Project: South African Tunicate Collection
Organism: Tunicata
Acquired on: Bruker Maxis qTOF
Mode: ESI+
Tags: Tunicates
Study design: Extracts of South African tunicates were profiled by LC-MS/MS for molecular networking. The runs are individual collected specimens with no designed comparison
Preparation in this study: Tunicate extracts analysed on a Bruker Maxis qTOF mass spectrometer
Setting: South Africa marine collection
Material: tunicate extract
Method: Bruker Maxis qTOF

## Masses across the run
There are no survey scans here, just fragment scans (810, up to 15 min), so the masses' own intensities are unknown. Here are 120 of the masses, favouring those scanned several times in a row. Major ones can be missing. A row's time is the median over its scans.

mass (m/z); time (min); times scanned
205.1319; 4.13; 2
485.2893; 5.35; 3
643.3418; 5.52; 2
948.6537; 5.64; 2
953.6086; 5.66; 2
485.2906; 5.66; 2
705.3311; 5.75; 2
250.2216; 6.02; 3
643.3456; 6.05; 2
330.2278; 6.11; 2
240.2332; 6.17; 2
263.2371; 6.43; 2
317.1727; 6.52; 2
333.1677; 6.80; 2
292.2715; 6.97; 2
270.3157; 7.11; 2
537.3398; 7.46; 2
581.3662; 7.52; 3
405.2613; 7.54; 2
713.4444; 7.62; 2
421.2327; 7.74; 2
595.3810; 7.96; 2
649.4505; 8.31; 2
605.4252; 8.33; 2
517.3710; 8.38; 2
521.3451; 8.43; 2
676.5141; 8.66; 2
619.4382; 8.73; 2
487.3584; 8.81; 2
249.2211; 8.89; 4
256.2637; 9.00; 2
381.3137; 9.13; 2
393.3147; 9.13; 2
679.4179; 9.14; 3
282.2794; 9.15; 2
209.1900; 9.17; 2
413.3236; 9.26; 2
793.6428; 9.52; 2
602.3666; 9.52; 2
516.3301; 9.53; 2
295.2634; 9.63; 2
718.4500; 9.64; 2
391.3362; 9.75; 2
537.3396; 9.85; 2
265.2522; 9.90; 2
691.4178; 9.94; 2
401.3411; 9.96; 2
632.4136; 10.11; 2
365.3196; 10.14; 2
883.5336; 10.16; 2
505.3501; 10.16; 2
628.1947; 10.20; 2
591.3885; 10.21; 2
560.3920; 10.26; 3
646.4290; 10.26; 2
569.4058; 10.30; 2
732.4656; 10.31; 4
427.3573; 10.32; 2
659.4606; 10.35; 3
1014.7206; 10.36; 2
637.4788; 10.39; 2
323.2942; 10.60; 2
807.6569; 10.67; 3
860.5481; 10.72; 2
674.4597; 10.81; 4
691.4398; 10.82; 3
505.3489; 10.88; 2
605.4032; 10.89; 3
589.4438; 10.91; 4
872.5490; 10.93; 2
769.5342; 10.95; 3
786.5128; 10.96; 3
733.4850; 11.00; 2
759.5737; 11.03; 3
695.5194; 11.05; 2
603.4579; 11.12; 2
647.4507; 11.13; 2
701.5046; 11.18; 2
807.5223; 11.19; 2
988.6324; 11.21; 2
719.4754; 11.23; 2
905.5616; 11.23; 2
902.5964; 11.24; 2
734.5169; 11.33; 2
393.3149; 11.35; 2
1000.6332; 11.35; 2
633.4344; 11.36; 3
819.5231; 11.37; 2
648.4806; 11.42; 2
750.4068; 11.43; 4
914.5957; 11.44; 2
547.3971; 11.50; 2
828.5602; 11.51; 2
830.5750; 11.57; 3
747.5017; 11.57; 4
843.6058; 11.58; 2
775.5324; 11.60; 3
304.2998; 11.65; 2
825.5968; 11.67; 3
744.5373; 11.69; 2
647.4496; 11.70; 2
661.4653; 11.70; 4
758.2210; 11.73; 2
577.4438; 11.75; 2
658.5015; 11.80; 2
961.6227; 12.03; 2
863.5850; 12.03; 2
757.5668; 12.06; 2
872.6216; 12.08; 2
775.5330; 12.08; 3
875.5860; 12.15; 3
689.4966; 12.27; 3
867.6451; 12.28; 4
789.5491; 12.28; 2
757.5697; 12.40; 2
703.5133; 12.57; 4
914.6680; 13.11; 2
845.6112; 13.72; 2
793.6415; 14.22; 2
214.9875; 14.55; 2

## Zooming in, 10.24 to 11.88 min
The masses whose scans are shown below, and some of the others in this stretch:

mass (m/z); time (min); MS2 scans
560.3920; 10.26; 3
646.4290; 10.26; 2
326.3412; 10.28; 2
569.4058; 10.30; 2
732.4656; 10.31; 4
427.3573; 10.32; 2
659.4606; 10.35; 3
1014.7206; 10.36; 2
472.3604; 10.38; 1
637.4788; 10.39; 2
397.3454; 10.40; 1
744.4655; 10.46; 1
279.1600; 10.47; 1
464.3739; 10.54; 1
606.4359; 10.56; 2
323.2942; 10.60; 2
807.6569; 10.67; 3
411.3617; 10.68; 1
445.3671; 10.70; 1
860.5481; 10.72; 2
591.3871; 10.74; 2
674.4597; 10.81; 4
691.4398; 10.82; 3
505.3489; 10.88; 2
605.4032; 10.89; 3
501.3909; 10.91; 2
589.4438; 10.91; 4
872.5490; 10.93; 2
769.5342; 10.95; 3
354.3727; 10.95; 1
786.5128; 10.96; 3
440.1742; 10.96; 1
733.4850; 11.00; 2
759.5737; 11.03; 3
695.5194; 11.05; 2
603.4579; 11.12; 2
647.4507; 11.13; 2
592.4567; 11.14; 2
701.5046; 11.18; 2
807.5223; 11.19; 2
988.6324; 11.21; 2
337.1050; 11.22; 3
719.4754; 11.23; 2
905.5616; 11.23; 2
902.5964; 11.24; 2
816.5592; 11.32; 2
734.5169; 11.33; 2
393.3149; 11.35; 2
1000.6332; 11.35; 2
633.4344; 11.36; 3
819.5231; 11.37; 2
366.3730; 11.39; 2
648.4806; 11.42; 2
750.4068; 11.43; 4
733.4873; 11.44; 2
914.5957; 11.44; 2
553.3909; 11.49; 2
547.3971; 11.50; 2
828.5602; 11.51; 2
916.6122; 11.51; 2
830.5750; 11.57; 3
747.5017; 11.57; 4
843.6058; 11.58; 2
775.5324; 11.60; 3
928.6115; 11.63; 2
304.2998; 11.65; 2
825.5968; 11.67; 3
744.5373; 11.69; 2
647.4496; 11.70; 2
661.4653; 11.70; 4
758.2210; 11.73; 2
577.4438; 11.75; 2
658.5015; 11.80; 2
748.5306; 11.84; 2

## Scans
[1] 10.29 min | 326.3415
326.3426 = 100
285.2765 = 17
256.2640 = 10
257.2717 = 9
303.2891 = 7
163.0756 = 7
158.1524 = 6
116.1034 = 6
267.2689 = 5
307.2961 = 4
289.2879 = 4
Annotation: Composition C21H44NO+; not identified further.

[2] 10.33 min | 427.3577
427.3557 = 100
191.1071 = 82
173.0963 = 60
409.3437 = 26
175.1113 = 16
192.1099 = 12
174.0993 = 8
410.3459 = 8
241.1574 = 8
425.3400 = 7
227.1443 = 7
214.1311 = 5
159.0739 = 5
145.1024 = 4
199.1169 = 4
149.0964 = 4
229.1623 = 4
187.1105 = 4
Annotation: Ion C29H47O2+, likely [M+H]+ of C29H46O2; structure open. (p = 0.93).
Ranked candidates for C29H46O2 [M+H]+: CCC(CCC(C)C1CCC2C3=C(CCC21C)C1(C)CCC(O)CC1=CC3=O)C(C)C, p=0.31 | none of these, p=0.69
Peak assignments: 145.1024 = C11H13+ | 149.0964 = C10H13O+ | 173.0963 = C12H13O+ | 175.1113 = C12H15O+ | 191.1071 = C12H15O2+ | 227.1443 = C16H19O+ | 241.1574 = C17H21O+ (loss of C12H26O) | 427.3557 = precursor

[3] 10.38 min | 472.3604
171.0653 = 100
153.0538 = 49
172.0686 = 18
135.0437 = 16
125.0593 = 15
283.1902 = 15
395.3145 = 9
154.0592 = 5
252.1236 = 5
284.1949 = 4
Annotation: Ion C26H50NO6+, likely [M+NH4]+ of C26H46O6; structure open. (p = 0.89).
Peak assignments: 125.0593 = C7H9O2+ | 135.0437 = C8H7O2+ | 153.0538 = C8H9O3+ | 171.0653 = C8H11O4+ | 252.1236 = C13H18NO4+ | 283.1902 = C16H27O4+ (loss of C10H23NO2) | 395.3145 = C24H43O4+ (loss of C2H7NO2)

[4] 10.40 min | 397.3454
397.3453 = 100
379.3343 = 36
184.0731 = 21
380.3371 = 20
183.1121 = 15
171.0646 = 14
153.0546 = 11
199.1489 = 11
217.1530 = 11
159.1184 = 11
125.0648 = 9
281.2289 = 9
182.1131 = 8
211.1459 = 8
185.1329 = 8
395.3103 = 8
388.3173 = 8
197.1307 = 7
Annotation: Neutral losses: H2O to 379.3343. Low-mass fragments fit 159.1184 C12H15+.

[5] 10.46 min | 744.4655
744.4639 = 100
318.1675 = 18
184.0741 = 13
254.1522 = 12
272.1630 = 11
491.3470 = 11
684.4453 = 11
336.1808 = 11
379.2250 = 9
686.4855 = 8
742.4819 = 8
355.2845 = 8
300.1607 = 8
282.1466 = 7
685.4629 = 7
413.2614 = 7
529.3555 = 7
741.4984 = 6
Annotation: Neutral losses: C2H4O2 to 684.4453. Formula candidates: C35H71NO13P+, score 0.09.

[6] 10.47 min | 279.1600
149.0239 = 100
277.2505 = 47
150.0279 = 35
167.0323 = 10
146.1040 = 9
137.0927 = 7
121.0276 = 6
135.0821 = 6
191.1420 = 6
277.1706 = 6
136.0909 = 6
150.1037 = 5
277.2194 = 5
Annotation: Ion C16H23O4+, likely [M+H]+ of C16H22O4; structure open. (p = 0.90). Class: Benzene and substituted derivatives.
Ranked candidates for C16H22O4 [M+H]+: di-sec-butyl phthalate, CCC(C)OC(=O)c1ccccc1C(=O)OC(C)CC, p=0.11 | Diisobutyl phthalate, CC(C)COC(=O)c1ccccc1C(=O)OCC(C)C, p=0.07 | Octyl hydrogen phthalate, CCCCCCCCOC(=O)c1ccccc1C(=O)O, p=0.05 | none of these, p=0.77
Peak assignments: 121.0276 = C7H5O2+ (loss of C9H18O2) | 149.0239 = C8H5O3+ (loss of C8H18O) | 191.1420 = C13H19O+ (loss of C3H4O3)

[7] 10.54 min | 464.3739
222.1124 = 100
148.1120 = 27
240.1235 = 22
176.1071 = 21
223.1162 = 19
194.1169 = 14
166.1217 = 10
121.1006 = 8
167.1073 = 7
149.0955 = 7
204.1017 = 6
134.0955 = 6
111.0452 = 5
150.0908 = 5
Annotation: Composition C28H50NO4+; not identified further. (p = 0.93).
Peak assignments: 111.0452 = C6H7O2+ | 121.1006 = C9H13+ | 134.0955 = C9H12N+ | 148.1120 = C10H14N+ | 149.0955 = C10H13O+ | 150.0908 = C9H12NO+ | 166.1217 = C10H16NO+ | 167.1073 = C10H15O2+ | 176.1071 = C11H14NO+ | 194.1169 = C11H16NO2+ | 204.1017 = C12H14NO2+ | 222.1124 = C12H16NO3+ | 240.1235 = C12H18NO4+

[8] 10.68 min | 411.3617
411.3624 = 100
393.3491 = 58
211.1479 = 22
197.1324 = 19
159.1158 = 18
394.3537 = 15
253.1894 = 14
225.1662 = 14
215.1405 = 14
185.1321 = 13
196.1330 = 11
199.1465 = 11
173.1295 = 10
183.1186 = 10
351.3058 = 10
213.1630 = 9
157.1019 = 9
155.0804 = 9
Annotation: Composition C29H47O+; not identified further. (p = 0.95).
Ranked candidates for C29H46O [M+H]+: CC(C)CCCC(C)C1CCC2C3=CC=C4C(C)(CCC(O)C4(C)C)C3=CCC21C, p=0.21 | 7-dehydroporiferasterol, CCC(C=CC(C)C1CCC2C3=CC=C4CC(O)CCC4(C)C3CCC21C)C(C)C, p=0.16 | CCC(CCC(C)C1CCC2C3=CCC4CC(=O)CCC4(C)C3=CCC21C)C(C)C, p=0.03 | CCC(CCC(C)C1CCC2C3=CC=C4CC(O)CCC4(C)C3=CCC21C)C(C)C, p=0.03 | none of these, p=0.57
Peak assignments: 157.1019 = C12H13+ | 159.1158 = C12H15+ | 183.1186 = C14H15+ | 185.1321 = C14H17+ | 197.1324 = C15H17+ | 211.1479 = C16H19+ | 213.1630 = C16H21+ (loss of C13H26O) | 351.3058 = C26H39+ (loss of C3H8O) | 393.3491 = C29H45+ (loss of H2O) | 411.3624 = precursor

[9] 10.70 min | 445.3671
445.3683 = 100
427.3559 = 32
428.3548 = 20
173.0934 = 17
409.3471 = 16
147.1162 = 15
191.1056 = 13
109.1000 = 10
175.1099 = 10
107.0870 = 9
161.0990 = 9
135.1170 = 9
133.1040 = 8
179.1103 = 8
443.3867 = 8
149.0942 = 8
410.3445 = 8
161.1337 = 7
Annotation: Composition C29H49O3+; not identified further.

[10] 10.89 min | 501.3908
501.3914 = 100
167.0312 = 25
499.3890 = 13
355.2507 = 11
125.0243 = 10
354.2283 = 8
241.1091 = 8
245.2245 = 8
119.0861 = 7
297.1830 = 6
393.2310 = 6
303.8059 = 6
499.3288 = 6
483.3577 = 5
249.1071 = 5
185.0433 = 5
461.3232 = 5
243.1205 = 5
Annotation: Low-mass fragments fit 125.0243 C6H5O3+, 119.0861 C9H11+.

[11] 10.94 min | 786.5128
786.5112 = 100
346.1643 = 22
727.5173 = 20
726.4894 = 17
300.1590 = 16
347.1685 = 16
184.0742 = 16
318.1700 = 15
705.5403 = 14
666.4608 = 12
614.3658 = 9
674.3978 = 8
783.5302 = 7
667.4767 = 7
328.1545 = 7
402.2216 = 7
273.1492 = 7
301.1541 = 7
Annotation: Neutral losses: C2H4O2 to 726.4894.

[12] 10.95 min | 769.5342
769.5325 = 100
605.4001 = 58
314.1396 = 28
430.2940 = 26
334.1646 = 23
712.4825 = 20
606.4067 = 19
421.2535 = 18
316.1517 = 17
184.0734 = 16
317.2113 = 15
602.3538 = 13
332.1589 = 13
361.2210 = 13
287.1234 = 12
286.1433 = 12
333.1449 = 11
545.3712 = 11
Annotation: Unknown.

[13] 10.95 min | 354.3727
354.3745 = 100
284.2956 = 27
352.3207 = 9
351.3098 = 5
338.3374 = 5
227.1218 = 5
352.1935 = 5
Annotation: Best ion formula, uncertain: C23H48NO+.

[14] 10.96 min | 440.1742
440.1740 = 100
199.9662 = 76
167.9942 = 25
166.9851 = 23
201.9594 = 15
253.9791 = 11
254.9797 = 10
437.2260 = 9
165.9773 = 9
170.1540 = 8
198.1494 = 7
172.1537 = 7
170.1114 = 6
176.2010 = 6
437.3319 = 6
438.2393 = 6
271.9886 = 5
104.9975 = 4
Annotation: Ion C22H34NO2S3+, likely [M+H]+ of C22H33NO2S3; structure open.

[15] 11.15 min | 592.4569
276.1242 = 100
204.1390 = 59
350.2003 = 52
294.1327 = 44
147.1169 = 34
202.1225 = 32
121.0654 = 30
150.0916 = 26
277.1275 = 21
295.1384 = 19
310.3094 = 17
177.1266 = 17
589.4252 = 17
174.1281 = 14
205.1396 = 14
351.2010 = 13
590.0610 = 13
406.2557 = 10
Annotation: Low-mass fragments fit 174.1281 C12H16N+, 147.1169 C11H15+. Formula candidates: C32H66NO6S+, score 0.09.

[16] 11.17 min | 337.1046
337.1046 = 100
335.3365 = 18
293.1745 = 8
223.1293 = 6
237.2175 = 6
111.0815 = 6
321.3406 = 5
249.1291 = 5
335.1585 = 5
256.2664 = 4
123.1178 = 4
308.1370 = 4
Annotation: Low-mass fragments fit 123.1178 C9H15+, 111.0815 C7H11O+.

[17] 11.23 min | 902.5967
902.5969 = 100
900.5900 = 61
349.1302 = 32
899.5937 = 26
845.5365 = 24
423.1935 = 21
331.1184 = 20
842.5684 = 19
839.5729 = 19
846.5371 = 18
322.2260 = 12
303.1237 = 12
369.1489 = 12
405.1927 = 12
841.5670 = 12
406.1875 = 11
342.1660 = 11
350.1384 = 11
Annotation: Neutral losses: C4H8 to 846.5371.

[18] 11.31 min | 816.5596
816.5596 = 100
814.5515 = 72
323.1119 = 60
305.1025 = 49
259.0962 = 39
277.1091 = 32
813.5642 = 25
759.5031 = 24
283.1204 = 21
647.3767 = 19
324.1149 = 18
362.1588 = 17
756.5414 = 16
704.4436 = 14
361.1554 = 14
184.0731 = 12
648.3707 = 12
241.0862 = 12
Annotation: Neutral losses: C2H4O2 to 756.5414.

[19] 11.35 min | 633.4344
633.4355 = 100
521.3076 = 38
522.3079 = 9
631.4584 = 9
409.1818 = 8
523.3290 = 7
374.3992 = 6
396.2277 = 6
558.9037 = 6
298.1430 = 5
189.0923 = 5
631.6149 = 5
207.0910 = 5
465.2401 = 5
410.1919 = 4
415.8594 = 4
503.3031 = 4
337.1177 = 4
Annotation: Best ion formula, uncertain: C35H62NaO8+. This scan alone may not settle the call. (p = 0.73).
Peak assignments: 189.0923 = C12H13O2+ | 409.1818 = C19H30NaO8+ | 503.3031 = C27H44NaO7+ (loss of C8H18O) | 521.3076 = C27H46NaO8+ (loss of C8H16) | 633.4355 = precursor

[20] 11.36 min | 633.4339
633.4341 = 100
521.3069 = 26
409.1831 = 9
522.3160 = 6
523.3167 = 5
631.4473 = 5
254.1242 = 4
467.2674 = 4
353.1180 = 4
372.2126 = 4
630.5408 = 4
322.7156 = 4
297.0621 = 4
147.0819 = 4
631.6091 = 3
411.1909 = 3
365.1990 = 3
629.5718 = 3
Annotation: Best ion formula, uncertain: C35H62NaO8+. This scan alone may not settle the call. (p = 0.79).
Peak assignments: 147.0819 = C10H11O+ | 365.1990 = C20H29O6+ | 409.1831 = C19H30NaO8+ | 521.3069 = C27H46NaO8+ (loss of C8H16) | 633.4341 = precursor

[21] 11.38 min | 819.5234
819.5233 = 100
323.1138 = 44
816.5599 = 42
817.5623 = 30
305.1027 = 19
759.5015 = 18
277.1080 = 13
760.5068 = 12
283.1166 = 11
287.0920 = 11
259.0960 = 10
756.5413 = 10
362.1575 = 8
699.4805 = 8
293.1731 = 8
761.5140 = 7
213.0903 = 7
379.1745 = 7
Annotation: Ion C44H76NaO12+, likely [M+Na]+ of C44H76O12; structure open. (p = 0.77).
Peak assignments: 277.1080 = C15H17O5+ | 287.0920 = C16H15O5+ | 323.1138 = C16H19O7+ | 759.5015 = C42H72NaO10+ (loss of C2H4O2) | 761.5140 = C42H74NaO10+ (loss of C2H2O2) | 819.5233 = precursor

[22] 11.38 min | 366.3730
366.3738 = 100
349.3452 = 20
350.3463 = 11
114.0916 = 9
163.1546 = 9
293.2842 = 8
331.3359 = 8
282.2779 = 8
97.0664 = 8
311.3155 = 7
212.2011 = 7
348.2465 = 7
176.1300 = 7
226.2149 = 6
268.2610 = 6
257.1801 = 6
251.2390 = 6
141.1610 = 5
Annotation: Probably FA 24:1 amide, C24H47NO, as [M+H]+.

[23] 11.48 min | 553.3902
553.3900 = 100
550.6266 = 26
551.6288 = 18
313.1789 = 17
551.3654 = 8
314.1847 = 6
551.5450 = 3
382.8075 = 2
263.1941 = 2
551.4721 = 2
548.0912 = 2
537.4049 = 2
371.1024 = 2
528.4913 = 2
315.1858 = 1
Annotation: Best ion formula, uncertain: C30H58NaO5S+. This scan alone may not settle the call.

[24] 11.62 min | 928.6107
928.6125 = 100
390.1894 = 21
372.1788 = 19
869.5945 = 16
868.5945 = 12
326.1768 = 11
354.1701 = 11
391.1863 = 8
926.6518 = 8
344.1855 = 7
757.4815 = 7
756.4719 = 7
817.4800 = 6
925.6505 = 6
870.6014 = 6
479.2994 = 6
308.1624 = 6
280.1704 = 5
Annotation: Neutral losses: C2H4O2 to 868.5945.

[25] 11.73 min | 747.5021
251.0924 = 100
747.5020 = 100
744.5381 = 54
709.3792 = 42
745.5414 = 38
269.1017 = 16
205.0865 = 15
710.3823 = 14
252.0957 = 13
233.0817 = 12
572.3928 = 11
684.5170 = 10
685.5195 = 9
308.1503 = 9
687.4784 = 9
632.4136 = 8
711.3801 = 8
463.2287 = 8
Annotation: Best ion formula, uncertain: C41H72NaO10+.

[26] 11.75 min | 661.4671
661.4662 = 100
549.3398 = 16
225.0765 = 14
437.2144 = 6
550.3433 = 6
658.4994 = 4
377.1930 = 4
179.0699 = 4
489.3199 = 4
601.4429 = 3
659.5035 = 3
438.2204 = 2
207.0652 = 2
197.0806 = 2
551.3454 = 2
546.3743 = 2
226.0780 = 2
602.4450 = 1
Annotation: Best ion formula, uncertain: C37H66NaO8+. (p = 0.57).
Peak assignments: 179.0699 = C10H11O3+ | 197.0806 = C10H13O4+ | 207.0652 = C11H11O4+ | 225.0765 = C11H13O5+ | 377.1930 = C19H30NaO6+ | 437.2144 = C21H34NaO8+ | 489.3199 = C27H46NaO6+ (loss of C10H20O2) | 549.3398 = C29H50NaO8+ (loss of C8H16) | 601.4429 = C35H62NaO6+ (loss of C2H4O2) | 661.4662 = precursor

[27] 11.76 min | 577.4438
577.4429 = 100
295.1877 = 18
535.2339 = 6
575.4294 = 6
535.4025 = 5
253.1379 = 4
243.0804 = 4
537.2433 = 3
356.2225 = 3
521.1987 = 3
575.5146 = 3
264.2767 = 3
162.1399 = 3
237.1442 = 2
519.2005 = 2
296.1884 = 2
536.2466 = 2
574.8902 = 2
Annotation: Best ion formula, uncertain: C35H61O6+. This scan alone may not settle the call.

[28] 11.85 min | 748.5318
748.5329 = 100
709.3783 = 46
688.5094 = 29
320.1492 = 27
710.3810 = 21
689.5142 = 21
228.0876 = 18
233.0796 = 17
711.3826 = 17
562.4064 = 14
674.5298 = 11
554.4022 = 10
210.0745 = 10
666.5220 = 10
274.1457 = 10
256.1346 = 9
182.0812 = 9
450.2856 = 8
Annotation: Neutral losses: C2H4O2 to 688.5094, C2H2O3 to 674.5298.

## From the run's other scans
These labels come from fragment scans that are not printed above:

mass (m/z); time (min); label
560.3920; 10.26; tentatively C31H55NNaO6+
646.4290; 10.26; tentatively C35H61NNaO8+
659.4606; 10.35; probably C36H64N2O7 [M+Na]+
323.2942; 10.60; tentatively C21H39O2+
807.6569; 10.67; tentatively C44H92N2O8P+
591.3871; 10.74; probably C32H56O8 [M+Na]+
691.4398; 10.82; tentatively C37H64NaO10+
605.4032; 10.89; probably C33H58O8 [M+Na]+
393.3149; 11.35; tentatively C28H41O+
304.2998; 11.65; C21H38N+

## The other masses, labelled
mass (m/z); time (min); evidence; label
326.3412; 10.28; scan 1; probably C21H44NO+
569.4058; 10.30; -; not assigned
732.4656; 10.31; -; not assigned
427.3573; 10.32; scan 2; probably C29H46O2 [M+H]+
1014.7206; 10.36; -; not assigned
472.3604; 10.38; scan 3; probably C26H46O6 [M+NH4]+
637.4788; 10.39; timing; probably [M+H]+ of the molecule that gives 659.4606 (C36H64N2O7)
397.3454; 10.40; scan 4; not assigned
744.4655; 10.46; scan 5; not assigned
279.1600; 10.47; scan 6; probably C16H22O4 [M+H]+
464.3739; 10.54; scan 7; C28H50NO4+
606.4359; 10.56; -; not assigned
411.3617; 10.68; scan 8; C29H47O+
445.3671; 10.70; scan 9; probably C29H49O3+
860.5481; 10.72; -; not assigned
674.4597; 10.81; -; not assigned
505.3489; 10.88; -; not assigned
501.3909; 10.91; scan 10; not assigned
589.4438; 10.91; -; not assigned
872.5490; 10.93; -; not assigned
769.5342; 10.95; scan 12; not assigned
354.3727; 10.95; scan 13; tentatively C23H48NO+
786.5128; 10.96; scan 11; not assigned
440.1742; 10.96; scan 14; probably C22H33NO2S3 [M+H]+
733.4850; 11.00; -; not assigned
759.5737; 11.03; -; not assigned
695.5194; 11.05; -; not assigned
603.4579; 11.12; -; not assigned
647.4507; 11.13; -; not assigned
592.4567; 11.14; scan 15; not assigned
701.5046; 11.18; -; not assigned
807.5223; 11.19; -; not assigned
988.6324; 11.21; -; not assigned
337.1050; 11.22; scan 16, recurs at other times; not assigned (perhaps background, or a peak's tail)
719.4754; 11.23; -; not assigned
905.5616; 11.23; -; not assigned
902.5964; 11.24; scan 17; not assigned
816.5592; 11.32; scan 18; not assigned
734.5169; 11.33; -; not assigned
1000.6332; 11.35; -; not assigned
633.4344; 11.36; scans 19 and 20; tentatively C35H62NaO8+
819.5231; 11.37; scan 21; probably C44H76O12 [M+Na]+
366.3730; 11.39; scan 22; likely FA 24:1 amide, C24H47NO [M+H]+, usually a lab contaminant
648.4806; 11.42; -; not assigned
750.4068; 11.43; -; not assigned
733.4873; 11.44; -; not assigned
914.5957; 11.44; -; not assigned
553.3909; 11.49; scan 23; tentatively C30H58NaO5S+
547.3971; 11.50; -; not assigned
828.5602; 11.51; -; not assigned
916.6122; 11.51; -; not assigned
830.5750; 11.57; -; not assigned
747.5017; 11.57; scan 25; tentatively C41H72NaO10+
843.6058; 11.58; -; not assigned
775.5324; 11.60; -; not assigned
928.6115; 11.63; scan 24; not assigned
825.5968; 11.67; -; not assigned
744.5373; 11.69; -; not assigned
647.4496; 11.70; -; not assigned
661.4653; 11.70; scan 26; tentatively C37H66NaO8+
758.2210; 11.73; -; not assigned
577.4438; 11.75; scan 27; tentatively C35H61O6+
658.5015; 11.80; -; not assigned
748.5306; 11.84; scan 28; not assigned

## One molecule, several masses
- At 10.35 min, 2 masses probably come from one molecule, C36H64N2O7: 659.4606 [M+Na]+ and 637.4788 [M+H]+.